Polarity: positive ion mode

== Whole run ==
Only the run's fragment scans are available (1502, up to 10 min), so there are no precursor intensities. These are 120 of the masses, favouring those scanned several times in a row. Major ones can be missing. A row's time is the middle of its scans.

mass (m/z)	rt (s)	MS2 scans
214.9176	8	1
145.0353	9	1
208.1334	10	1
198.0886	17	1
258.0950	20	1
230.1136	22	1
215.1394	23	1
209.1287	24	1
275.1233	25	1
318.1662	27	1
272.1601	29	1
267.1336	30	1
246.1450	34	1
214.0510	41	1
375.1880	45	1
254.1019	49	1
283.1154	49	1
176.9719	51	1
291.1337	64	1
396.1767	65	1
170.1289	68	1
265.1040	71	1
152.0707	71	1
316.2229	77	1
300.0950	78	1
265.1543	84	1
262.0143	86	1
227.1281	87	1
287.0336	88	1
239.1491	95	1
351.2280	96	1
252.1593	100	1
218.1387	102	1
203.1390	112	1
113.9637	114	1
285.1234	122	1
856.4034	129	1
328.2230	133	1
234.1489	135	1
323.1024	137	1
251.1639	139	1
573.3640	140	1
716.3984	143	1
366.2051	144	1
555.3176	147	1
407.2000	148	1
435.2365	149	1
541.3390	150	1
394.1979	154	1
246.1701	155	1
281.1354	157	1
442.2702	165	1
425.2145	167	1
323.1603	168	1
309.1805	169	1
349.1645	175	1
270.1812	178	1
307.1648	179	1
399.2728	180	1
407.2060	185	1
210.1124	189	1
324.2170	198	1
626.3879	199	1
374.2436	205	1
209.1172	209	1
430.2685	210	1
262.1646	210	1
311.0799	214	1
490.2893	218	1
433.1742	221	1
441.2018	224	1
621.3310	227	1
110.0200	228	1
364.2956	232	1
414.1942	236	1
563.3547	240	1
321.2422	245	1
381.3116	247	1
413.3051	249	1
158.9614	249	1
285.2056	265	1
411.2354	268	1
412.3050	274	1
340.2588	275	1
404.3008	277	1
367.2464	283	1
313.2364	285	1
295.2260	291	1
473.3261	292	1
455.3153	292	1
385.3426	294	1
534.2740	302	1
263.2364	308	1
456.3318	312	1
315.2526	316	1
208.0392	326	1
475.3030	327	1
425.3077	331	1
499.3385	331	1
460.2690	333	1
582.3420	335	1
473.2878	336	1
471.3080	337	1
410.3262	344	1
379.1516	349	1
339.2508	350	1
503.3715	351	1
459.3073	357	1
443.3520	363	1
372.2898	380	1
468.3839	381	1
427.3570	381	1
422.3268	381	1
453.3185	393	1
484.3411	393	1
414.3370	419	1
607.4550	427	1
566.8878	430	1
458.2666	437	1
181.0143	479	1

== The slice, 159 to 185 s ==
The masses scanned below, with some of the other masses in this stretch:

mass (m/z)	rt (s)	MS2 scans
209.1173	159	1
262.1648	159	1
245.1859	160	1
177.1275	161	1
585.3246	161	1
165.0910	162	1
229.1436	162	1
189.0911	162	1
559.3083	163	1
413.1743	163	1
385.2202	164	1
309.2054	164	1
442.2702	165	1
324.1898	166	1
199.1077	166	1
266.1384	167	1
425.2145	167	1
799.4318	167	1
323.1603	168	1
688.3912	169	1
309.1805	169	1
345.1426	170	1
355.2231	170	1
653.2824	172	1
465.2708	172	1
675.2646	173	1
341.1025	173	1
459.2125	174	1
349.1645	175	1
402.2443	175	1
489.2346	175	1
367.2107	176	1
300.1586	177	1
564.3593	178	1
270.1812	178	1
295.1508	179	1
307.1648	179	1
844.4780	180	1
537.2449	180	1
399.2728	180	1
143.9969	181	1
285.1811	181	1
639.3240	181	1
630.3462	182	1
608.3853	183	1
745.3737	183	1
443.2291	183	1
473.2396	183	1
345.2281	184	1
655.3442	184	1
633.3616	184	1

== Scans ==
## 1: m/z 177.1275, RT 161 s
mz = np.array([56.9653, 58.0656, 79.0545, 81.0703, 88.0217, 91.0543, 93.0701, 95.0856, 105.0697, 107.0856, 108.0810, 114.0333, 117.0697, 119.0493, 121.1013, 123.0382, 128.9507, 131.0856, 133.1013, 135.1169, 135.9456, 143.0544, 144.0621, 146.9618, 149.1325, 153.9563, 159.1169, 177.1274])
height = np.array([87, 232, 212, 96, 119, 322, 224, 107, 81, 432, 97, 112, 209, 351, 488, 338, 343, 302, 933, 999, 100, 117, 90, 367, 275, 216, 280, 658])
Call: The ion is C12H17O+.
Peak assignments:
177.1274 = C12H17O+ precursor
159.1169 = C12H15+ (loss of H2O)
149.1325 = C11H17+ (loss of CO)
135.1169 = C10H15+ (loss of C2H2O)
133.1013 = C10H13+ (loss of C2H4O)
131.0856 = C10H11+ (loss of C2H6O)
121.1013 = C9H13+ (loss of C3H4O)
119.0493 = C8H7O+ (loss of C4H10)
117.0697 = C9H9+ (loss of C3H8O)
107.0856 = C8H11+ (loss of C4H6O)
105.0697 = C8H9+ (loss of C4H8O)
95.0856 = C7H11+ (loss of C5H6O)
93.0701 = C7H9+ (loss of C5H8O)
91.0543 = C7H7+ (loss of C5H10O)
81.0703 = C6H9+ (loss of C6H8O)
79.0545 = C6H7+ (loss of C6H10O)

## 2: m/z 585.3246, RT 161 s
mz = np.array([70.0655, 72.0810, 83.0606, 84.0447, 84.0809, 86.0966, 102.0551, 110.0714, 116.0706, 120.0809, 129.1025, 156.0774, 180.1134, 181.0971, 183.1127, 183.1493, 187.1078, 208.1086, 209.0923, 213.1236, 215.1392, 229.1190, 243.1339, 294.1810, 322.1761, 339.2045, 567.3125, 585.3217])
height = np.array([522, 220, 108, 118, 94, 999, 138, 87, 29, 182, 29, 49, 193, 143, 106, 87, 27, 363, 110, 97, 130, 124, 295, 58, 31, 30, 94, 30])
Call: Likely formula C26H44N6O9 ([M+H]+, ion C26H45N6O9+). Likely class: Polypeptides.
Structure candidates for C26H44N6O9 [M+H]+, most likely first:
CC(C)CC(NC(=O)C1CCCN1C(=O)C(N)CCC(N)=O)C(=O)NC(CCC(=O)O)C(=O)NC(C(=O)O)C(C)C (in silico) (0.15)
something else (0.85)
Peak assignments:
585.3217 = C26H45N6O9+ precursor
567.3125 = C26H43N6O8+ (loss of H2O)
294.1810 = C15H24N3O3+
243.1339 = C11H19N2O4+
215.1392 = C10H19N2O3+
213.1236 = C10H17N2O3+
209.0923 = C10H13N2O3+
208.1086 = C10H14N3O2+
183.1493 = C10H19N2O+
183.1127 = C9H15N2O2+
181.0971 = C9H13N2O2+
180.1134 = C9H14N3O+
156.0774 = C6H10N3O2+
120.0809 = C8H10N+
110.0714 = C5H8N3+
102.0551 = C4H8NO2+
86.0966 = C5H12N+
84.0809 = C5H10N+
84.0447 = C4H6NO+
83.0606 = C4H7N2+
72.0810 = C4H10N+
70.0655 = C4H8N+

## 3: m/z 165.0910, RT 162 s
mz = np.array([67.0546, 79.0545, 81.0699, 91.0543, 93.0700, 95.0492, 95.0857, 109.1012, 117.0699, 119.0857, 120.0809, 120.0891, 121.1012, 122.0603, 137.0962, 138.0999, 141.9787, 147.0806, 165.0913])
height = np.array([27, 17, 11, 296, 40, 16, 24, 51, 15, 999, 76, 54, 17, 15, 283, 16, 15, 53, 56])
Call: The ion is C10H13O2+.
Peak assignments:
165.0913 = C10H13O2+ precursor
147.0806 = C10H11O+ (loss of H2O)
137.0962 = C9H13O+ (loss of CO)
119.0857 = C9H11+ (loss of CH2O2)
109.1012 = C8H13+ (loss of C2O2)
93.0700 = C7H9+ (loss of C3H4O2)
91.0543 = C7H7+ (loss of C3H6O2)

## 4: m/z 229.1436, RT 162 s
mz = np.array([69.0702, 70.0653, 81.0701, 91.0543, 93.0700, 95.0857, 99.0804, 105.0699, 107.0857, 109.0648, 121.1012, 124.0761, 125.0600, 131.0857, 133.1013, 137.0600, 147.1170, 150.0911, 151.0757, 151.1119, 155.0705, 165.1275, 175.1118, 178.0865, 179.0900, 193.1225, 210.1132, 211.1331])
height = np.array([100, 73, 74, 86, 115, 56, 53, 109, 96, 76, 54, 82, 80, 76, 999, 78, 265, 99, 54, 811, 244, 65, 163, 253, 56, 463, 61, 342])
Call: Likely formula C12H20O4 ([M+H]+, ion C12H21O4+).
Structure candidates for C12H20O4 [M+H]+, most likely first:
11-hydroxy-9,10-dihydrojasmonic acid, CC(O)CCCC1C(=O)CCC1CC(=O)O (0.09)
12-hydroxy-9,10-dihydrojasmonic acid, O=C(O)CC1CCC(=O)C1CCCCCO (0.06)
CCC(O)CCC1C(=O)CCC1CC(=O)O (in silico) (0.03)
something else (0.82)
Peak assignments:
211.1331 = C12H19O3+ (loss of H2O)
193.1225 = C12H17O2+ (loss of 2 H2O)
175.1118 = C12H15O+ (loss of 3 H2O)
165.1275 = C11H17O+ (loss of CH2O2 + H2O)
155.0705 = C8H11O3+ (loss of C4H10O)
151.1119 = C10H15O+ (loss of C2H6O3)
151.0757 = C9H11O2+
147.1170 = C11H15+
133.1013 = C10H13+
131.0857 = C10H11+
125.0600 = C7H9O2+
121.1012 = C9H13+
109.0648 = C7H9O+
107.0857 = C8H11+
105.0699 = C8H9+
99.0804 = C6H11O+
95.0857 = C7H11+
93.0700 = C7H9+
91.0543 = C7H7+
81.0701 = C6H9+
69.0702 = C5H9+

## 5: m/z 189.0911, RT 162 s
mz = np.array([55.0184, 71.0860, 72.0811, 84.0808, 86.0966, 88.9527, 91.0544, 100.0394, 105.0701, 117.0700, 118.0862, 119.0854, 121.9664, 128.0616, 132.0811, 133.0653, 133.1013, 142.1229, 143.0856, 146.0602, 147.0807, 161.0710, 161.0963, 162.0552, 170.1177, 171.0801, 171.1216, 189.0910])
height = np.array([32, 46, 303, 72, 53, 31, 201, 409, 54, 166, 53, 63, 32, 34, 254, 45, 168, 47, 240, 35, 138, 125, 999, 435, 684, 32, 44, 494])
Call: The ion is C12H13O2+.

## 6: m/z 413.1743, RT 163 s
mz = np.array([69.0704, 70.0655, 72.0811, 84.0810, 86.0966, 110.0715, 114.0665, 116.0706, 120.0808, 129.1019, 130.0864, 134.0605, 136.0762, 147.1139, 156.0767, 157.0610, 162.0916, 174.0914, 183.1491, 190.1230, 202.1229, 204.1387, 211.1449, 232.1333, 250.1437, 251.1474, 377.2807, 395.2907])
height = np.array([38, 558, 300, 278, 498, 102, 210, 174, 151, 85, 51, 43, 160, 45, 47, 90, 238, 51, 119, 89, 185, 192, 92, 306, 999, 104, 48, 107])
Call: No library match. Tentative formulas, best first: C19H29N2O6S+ 0.20; C22H26ClN4O2+ 0.13. Small ions: 157.0610 C6H9N2O3+, 136.0762 C8H10NO+, 130.0864 C6H12NO2+, 120.0808 C8H10N+, 116.0706 C5H10NO2+, 86.0966 C5H12N+, 84.0810 C5H10N+, 72.0811 C4H10N+, 70.0655 C4H8N+. Commonly read as 136.0762 (tyrosine immonium), 120.0808 (phenylalanine immonium), 84.0810 (lysine or pipecolate immonium), though other structures fit.

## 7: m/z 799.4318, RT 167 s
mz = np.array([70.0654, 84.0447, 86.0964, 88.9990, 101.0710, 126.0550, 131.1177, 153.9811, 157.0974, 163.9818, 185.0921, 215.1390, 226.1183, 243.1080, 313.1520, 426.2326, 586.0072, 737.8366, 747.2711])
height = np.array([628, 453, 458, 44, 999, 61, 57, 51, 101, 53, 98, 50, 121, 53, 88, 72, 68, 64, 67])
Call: Likely formula C34H58N10O12 ([M+H]+, ion C34H59N10O12+).
Peak assignments:
226.1183 = C10H16N3O3+
215.1390 = C10H19N2O3+
185.0921 = C8H13N2O3+
163.9818 = C3H2NO7+
157.0974 = C7H13N2O2+
131.1177 = C6H15N2O+
126.0550 = C6H8NO2+
101.0710 = C4H9N2O+
86.0964 = C5H12N+
84.0447 = C4H6NO+
70.0654 = C4H8N+

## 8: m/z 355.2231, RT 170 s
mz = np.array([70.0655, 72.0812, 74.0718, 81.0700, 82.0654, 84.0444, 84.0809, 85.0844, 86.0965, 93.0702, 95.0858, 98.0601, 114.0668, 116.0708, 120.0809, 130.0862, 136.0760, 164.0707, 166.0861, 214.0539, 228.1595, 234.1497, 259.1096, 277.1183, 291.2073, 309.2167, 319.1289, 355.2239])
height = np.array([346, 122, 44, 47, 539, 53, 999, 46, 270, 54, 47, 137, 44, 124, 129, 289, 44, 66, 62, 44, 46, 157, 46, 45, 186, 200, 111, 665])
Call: C18H31N2O5+ fits the precursor's mass; [M+H]+ of C18H30N2O5. Structure not assigned.
Peak assignments:
355.2239 = C18H31N2O5+ precursor
309.2167 = C17H29N2O3+ (loss of CH2O2)
291.2073 = C17H27N2O2+ (loss of CH2O2 + H2O)
234.1497 = C14H20NO2+
228.1595 = C12H22NO3+
166.0861 = C9H12NO2+
164.0707 = C9H10NO2+
136.0760 = C8H10NO+
130.0862 = C6H12NO2+
120.0809 = C8H10N+
116.0708 = C5H10NO2+
98.0601 = C5H8NO+
95.0858 = C7H11+
93.0702 = C7H9+
86.0965 = C5H12N+
84.0809 = C5H10N+
84.0444 = C4H6NO+
82.0654 = C5H8N+
81.0700 = C6H9+
72.0812 = C4H10N+
70.0655 = C4H8N+

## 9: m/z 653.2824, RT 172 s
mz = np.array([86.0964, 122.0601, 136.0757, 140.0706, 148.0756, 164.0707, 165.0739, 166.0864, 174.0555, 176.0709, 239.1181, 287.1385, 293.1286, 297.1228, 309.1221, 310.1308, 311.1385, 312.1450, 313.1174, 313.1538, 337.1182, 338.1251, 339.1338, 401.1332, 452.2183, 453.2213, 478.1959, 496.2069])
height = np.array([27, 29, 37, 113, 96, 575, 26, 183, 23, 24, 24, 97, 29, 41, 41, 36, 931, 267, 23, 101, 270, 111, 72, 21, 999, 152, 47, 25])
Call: Formula only (level 4): C36H39F3N2O6, [M+H]+.
Peak assignments:
312.1450 = C15H22NO6+
287.1385 = C16H19N2O3+
166.0864 = C9H12NO2+
164.0707 = C9H10NO2+
148.0756 = C9H10NO+
140.0706 = C7H10NO2+

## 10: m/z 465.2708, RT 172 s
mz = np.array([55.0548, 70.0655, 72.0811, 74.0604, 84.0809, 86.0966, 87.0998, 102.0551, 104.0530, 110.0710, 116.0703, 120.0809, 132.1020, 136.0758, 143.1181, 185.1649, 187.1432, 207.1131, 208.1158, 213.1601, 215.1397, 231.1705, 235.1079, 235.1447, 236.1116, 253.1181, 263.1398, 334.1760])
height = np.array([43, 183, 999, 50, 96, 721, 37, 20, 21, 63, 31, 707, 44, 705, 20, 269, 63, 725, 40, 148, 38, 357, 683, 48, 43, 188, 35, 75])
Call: Likely formula C23H36N4O6 ([M+H]+, ion C23H37N4O6+).
Peak assignments:
334.1760 = C17H24N3O4+
253.1181 = C12H17N2O4+
235.1447 = C13H19N2O2+
235.1079 = C12H15N2O3+
231.1705 = C11H23N2O3+
213.1601 = C11H21N2O2+
207.1131 = C11H15N2O2+
187.1432 = C9H19N2O2+
185.1649 = C10H21N2O+
136.0758 = C8H10NO+
132.1020 = C6H14NO2+
120.0809 = C8H10N+
110.0710 = C5H8N3+
86.0966 = C5H12N+
84.0809 = C5H10N+
74.0604 = C3H8NO+
72.0811 = C4H10N+
70.0655 = C4H8N+
55.0548 = C4H7+

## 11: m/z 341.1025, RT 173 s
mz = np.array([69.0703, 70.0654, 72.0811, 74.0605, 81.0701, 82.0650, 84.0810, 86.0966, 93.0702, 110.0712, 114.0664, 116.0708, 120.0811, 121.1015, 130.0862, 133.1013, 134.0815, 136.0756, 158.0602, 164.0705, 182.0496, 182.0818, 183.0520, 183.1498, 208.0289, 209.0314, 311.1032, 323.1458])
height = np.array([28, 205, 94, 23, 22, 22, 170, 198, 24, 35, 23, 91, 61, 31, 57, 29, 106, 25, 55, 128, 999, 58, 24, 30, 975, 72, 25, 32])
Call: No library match. Formula: undetermined. Small ions: 134.0815 C5H12NO3+, 120.0811 C8H10N+, 116.0708 C5H10NO2+, 86.0966 C5H12N+, 84.0810 C5H10N+, 72.0811 C4H10N+, 70.0654 C4H8N+. Commonly read as 86.0966 (leucine or isoleucine immonium), 84.0810 (lysine or pipecolate immonium), 70.0654 (proline immonium), though other structures fit.

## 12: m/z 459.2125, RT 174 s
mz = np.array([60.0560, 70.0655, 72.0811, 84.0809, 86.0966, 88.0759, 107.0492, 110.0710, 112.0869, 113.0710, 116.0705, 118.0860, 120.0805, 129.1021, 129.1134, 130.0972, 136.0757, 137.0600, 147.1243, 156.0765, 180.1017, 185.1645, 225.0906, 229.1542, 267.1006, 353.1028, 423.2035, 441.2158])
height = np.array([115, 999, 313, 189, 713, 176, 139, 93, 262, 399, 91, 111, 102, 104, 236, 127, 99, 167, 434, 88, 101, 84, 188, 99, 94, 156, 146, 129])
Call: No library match. Formula: undetermined. Small ions: 156.0765 C6H10N3O2+, 147.1243 C5H15N4O+, 130.0972 C5H12N3O+, 129.1134 C5H13N4+, 120.0805 C8H10N+, 118.0860 C5H12NO2+, 116.0705 C5H10NO2+, 113.0710 C5H9N2O+, 112.0869 C5H10N3+, 110.0710 C5H8N3+, 88.0759 C4H10NO+, 86.0966 C5H12N+, 84.0809 C5H10N+, 72.0811 C4H10N+, 70.0655 C4H8N+. Commonly read as 86.0966 (leucine or isoleucine immonium), 84.0809 (lysine or pipecolate immonium), 70.0655 (proline immonium), though other structures fit.

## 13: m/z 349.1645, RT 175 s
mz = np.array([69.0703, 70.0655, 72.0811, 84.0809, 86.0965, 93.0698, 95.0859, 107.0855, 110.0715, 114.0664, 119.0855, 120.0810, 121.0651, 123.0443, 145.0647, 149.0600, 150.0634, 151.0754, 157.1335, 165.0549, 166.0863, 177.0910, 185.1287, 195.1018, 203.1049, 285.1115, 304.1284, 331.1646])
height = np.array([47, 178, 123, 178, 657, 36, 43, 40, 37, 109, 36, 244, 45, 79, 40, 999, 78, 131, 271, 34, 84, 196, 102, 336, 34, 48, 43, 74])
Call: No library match. Formula: undetermined. Small ions: 123.0443 C7H7O2+, 120.0810 C8H10N+, 86.0965 C5H12N+, 84.0809 C5H10N+, 72.0811 C4H10N+, 70.0655 C4H8N+. Commonly read as 120.0810 (phenylalanine immonium), 86.0965 (leucine or isoleucine immonium), 84.0809 (lysine or pipecolate immonium), though other structures fit.

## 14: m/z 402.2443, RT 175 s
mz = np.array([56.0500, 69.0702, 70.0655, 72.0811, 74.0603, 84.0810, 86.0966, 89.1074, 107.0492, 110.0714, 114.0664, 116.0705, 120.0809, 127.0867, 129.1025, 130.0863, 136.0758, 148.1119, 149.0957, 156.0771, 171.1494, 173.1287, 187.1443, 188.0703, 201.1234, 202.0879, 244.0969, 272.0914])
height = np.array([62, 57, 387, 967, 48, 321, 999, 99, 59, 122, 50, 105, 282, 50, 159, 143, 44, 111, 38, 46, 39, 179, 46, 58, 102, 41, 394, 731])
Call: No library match. Formula: undetermined. Small ions: 148.1119 C10H14N+, 129.1025 C6H13N2O+, 120.0809 C8H10N+, 116.0705 C5H10NO2+, 89.1074 C4H13N2+, 86.0966 C5H12N+, 84.0810 C5H10N+, 72.0811 C4H10N+, 70.0655 C4H8N+, 69.0702 C5H9+, 56.0500 C3H6N+. Commonly read as 120.0809 (phenylalanine immonium), 86.0966 (leucine or isoleucine immonium), 84.0810 (lysine or pipecolate immonium), though other structures fit.

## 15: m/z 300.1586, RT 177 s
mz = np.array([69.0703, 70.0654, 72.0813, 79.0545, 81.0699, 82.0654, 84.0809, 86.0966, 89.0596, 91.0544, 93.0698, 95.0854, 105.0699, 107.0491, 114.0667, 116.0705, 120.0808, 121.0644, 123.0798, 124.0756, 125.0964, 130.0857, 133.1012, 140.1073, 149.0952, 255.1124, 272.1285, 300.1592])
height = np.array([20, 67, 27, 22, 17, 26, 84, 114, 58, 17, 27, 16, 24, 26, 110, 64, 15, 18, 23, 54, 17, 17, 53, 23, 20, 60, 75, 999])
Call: Tentative composition C18H22NO3+. This scan alone may not settle the call.
Peak assignments:
300.1592 = C18H22NO3+ precursor
272.1285 = C16H18NO3+ (loss of C2H4)
140.1073 = C8H14NO+
133.1012 = C10H13+
130.0857 = C6H12NO2+
125.0964 = C8H13O+
124.0756 = C7H10NO+
123.0798 = C8H11O+
121.0644 = C8H9O+
120.0808 = C8H10N+
116.0705 = C5H10NO2+
107.0491 = C7H7O+
105.0699 = C8H9+
95.0854 = C7H11+
93.0698 = C7H9+
91.0544 = C7H7+
86.0966 = C5H12N+
84.0809 = C5H10N+
82.0654 = C5H8N+
81.0699 = C6H9+
79.0545 = C6H7+
72.0813 = C4H10N+
70.0654 = C4H8N+
69.0703 = C5H9+

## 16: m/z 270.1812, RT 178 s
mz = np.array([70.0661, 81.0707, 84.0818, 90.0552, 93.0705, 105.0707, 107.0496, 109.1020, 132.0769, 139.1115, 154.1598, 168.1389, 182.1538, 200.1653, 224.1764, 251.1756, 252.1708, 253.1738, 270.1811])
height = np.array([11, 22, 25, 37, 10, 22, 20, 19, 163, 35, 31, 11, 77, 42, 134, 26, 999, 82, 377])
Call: Tentative composition C13H24N3O3+. This scan alone may not settle the call.
Peak assignments:
270.1811 = C13H24N3O3+ precursor
252.1708 = C13H22N3O2+ (loss of H2O)
224.1764 = C12H22N3O+ (loss of CH2O2)
200.1653 = C11H22NO2+ (loss of C2H2N2O)
182.1538 = C11H20NO+ (loss of C2H4N2O2)
132.0769 = C4H10N3O2+

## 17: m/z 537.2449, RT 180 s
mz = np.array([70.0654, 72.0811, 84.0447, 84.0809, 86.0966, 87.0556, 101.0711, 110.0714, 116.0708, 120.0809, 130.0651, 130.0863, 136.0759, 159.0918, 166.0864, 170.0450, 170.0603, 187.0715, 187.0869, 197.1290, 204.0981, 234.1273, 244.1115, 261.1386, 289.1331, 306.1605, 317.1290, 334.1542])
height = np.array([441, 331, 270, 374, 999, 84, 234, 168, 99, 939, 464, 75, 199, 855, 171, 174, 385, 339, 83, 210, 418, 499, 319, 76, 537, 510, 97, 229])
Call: Likely formula C27H32N6O6 ([M+H]+, ion C27H33N6O6+). Likely class: Polypeptides.
Structure candidates for C27H32N6O6 [M+H]+, most likely first:
NC(=O)CCC(NC(=O)C(Cc1ccccc1)NC(=O)C(N)Cc1c[nH]c2ccccc12)C(=O)NCC(=O)O (in silico) (0.20)
something else (0.80)
Peak assignments:
334.1542 = C20H20N3O2+
317.1290 = C20H17N2O2+
306.1605 = C19H20N3O+
289.1331 = C19H17N2O+
261.1386 = C18H17N2+
244.1115 = C18H14N+
234.1273 = C17H16N+
204.0981 = C7H14N3O4+
197.1290 = C10H17N2O2+
187.0869 = C11H11N2O+
187.0715 = C7H11N2O4+
170.0603 = C11H8NO+
170.0450 = C7H8NO4+
166.0864 = C9H12NO2+
159.0918 = C10H11N2+
136.0759 = C8H10NO+
130.0863 = C6H12NO2+
130.0651 = C9H8N+
120.0809 = C8H10N+
116.0708 = C5H10NO2+
110.0714 = C5H8N3+
101.0711 = C4H9N2O+
87.0556 = C3H7N2O+
86.0966 = C5H12N+
84.0809 = C5H10N+
84.0447 = C4H6NO+
72.0811 = C4H10N+
70.0654 = C4H8N+

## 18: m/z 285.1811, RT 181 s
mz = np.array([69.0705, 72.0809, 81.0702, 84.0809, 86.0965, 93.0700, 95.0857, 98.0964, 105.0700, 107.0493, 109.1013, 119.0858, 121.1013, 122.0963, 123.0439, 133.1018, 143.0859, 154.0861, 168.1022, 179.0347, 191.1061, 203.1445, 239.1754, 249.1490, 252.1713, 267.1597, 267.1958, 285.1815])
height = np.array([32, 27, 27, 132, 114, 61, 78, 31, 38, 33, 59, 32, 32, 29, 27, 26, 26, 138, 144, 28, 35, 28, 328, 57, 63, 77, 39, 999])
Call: Tentative composition C14H25N2O4+.
Peak assignments:
285.1815 = C14H25N2O4+ precursor
239.1754 = C13H23N2O2+ (loss of CH2O2)
191.1061 = C12H15O2+
168.1022 = C9H14NO2+
154.0861 = C8H12NO2+
143.0859 = C11H11+
133.1018 = C10H13+
123.0439 = C7H7O2+
122.0963 = C8H12N+
121.1013 = C9H13+
119.0858 = C9H11+
109.1013 = C8H13+
107.0493 = C7H7O+
105.0700 = C8H9+
98.0964 = C6H12N+
95.0857 = C7H11+
93.0700 = C7H9+
86.0965 = C5H12N+
84.0809 = C5H10N+
81.0702 = C6H9+
72.0809 = C4H10N+
69.0705 = C5H9+

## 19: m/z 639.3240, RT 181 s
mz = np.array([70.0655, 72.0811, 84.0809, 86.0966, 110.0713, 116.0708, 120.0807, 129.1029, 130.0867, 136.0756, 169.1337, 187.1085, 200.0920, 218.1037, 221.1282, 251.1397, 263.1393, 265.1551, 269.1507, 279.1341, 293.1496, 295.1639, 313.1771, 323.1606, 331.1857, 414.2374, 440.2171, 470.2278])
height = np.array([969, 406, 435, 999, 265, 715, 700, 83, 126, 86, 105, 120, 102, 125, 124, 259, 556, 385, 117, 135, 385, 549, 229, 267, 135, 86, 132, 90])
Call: Likely formula C30H46N4O11 ([M+H]+, ion C30H47N4O11+). Likely class: Carboxylic acids and derivatives.
Structure candidates for C30H46N4O11 [M+H]+, most likely first:
CC(C)CC(NC(=O)C(NCC(=O)C(O)C(O)C(O)CO)C(C)O)C(=O)NC(Cc1ccccc1)C(=O)N1CCCC1C(=O)O (in silico) (0.11)
CCC(C)C(NC(=O)C(NCC(=O)C(O)C(O)C(O)CO)C(C)O)C(=O)NC(Cc1ccccc1)C(=O)N1CCCC1C(=O)O (in silico) (0.10)
something else (0.79)
Peak assignments:
440.2171 = C21H32N2O8+•
414.2374 = C23H32N3O4+
331.1857 = C15H27N2O6+
323.1606 = C16H23N2O5+
313.1771 = C15H25N2O5+
295.1639 = C15H23N2O4+
293.1496 = C15H21N2O4+
279.1341 = C14H19N2O4+
269.1507 = C13H21N2O4+
265.1551 = C14H21N2O3+
263.1393 = C14H19N2O3+
251.1397 = C13H19N2O3+
221.1282 = C12H17N2O2+
218.1037 = C9H16NO5+
200.0920 = C9H14NO4+
187.1085 = C8H15N2O3+
169.1337 = C9H17N2O+
136.0756 = C8H10NO+
130.0867 = C6H12NO2+
129.1029 = C6H13N2O+
120.0807 = C8H10N+
116.0708 = C5H10NO2+
110.0713 = C5H8N3+
86.0966 = C5H12N+
84.0809 = C5H10N+
72.0811 = C4H10N+
70.0655 = C4H8N+

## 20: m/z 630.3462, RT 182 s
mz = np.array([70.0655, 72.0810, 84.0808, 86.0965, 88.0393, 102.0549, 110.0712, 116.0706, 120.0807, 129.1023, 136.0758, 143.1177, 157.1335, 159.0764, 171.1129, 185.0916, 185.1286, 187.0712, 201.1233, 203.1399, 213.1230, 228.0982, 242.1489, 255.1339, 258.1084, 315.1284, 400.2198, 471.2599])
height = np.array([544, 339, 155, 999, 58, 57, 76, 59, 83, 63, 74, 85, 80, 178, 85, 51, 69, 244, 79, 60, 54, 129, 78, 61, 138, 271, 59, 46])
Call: Likely formula C27H47N7O10 ([M+H]+, ion C27H48N7O10+).
Peak assignments:
315.1284 = C11H23O10+
258.1084 = C10H16N3O5+
255.1339 = C12H19N2O4+
213.1230 = C10H17N2O3+
203.1399 = C9H19N2O3+
201.1233 = C9H17N2O3+
187.0712 = C7H11N2O4+
185.1286 = C9H17N2O2+
185.0916 = C8H13N2O3+
171.1129 = C8H15N2O2+
159.0764 = C6H11N2O3+
157.1335 = C8H17N2O+
143.1177 = C7H15N2O+
136.0758 = C8H10NO+
129.1023 = C6H13N2O+
120.0807 = C8H10N+
116.0706 = C5H10NO2+
110.0712 = C5H8N3+
102.0549 = C4H8NO2+
88.0393 = C3H6NO2+
86.0965 = C5H12N+
84.0808 = C5H10N+
72.0810 = C4H10N+
70.0655 = C4H8N+

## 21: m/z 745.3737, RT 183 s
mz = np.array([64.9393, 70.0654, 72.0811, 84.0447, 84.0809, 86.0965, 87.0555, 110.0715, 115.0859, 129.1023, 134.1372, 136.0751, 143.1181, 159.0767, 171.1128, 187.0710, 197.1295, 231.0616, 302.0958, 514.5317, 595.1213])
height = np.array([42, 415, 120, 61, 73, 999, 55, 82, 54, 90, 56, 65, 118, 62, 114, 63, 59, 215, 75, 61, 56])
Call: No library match. Formula: undetermined. Small ions: 159.0767 C6H11N2O3+, 143.1181 C7H15N2O+, 115.0859 C5H11N2O+, 87.0555 C3H7N2O+, 86.0965 C5H12N+, 84.0809 C5H10N+, 84.0447 C4H6NO+, 72.0811 C4H10N+, 70.0654 C4H8N+. Commonly read as 86.0965 (leucine or isoleucine immonium), 70.0654 (proline immonium), though other structures fit.

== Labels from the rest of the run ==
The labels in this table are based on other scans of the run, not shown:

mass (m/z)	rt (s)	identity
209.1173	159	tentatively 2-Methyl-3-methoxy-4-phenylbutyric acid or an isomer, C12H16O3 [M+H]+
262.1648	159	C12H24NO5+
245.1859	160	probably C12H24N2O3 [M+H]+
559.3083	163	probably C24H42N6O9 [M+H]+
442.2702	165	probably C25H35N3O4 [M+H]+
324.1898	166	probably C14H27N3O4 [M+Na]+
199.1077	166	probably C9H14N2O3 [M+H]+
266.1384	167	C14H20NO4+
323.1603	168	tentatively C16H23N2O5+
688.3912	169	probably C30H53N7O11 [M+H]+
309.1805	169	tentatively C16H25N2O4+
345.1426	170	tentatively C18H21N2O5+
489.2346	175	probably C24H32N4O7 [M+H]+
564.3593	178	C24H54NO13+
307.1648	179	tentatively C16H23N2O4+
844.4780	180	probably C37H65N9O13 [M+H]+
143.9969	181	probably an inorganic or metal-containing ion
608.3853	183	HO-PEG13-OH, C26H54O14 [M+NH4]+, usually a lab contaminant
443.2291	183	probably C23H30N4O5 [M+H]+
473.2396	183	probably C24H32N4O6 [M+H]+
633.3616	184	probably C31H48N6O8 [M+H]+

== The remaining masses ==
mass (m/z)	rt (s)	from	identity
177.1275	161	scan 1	C12H17O+
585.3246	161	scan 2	probably C26H44N6O9 [M+H]+
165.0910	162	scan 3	C10H13O2+
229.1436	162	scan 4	probably C12H20O4 [M+H]+
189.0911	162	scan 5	probably C12H13O2+
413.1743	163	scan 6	unknown
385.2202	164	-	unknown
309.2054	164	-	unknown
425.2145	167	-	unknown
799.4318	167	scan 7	probably C34H58N10O12 [M+H]+
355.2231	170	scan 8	probably C18H30N2O5 [M+H]+
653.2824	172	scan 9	probably C36H39F3N2O6 [M+H]+
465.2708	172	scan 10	probably C23H36N4O6 [M+H]+
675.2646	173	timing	probably [M+Na]+ of the molecule that gives 653.2824 (C36H39F3N2O6)
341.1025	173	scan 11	unknown
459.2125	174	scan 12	unknown
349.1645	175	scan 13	unknown
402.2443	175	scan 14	unknown
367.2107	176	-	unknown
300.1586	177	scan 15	tentatively C18H22NO3+
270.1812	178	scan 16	tentatively C13H24N3O3+
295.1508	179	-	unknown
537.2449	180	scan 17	probably C27H32N6O6 [M+H]+
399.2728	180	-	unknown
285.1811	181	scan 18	tentatively C14H25N2O4+
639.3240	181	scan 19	probably C30H46N4O11 [M+H]+
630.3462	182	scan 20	probably C27H47N7O10 [M+H]+
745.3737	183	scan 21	unknown
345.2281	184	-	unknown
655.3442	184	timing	probably [M+Na]+ of the molecule that gives 633.3616 (C31H48N6O8)

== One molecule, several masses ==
- At 172 s, 2 masses probably come from one molecule, C36H39F3N2O6: 653.2824 [M+H]+ and 675.2646 [M+Na]+.
- At 184 s, 2 masses probably come from one molecule, C31H48N6O8: 633.3616 [M+H]+ and 655.3442 [M+Na]+.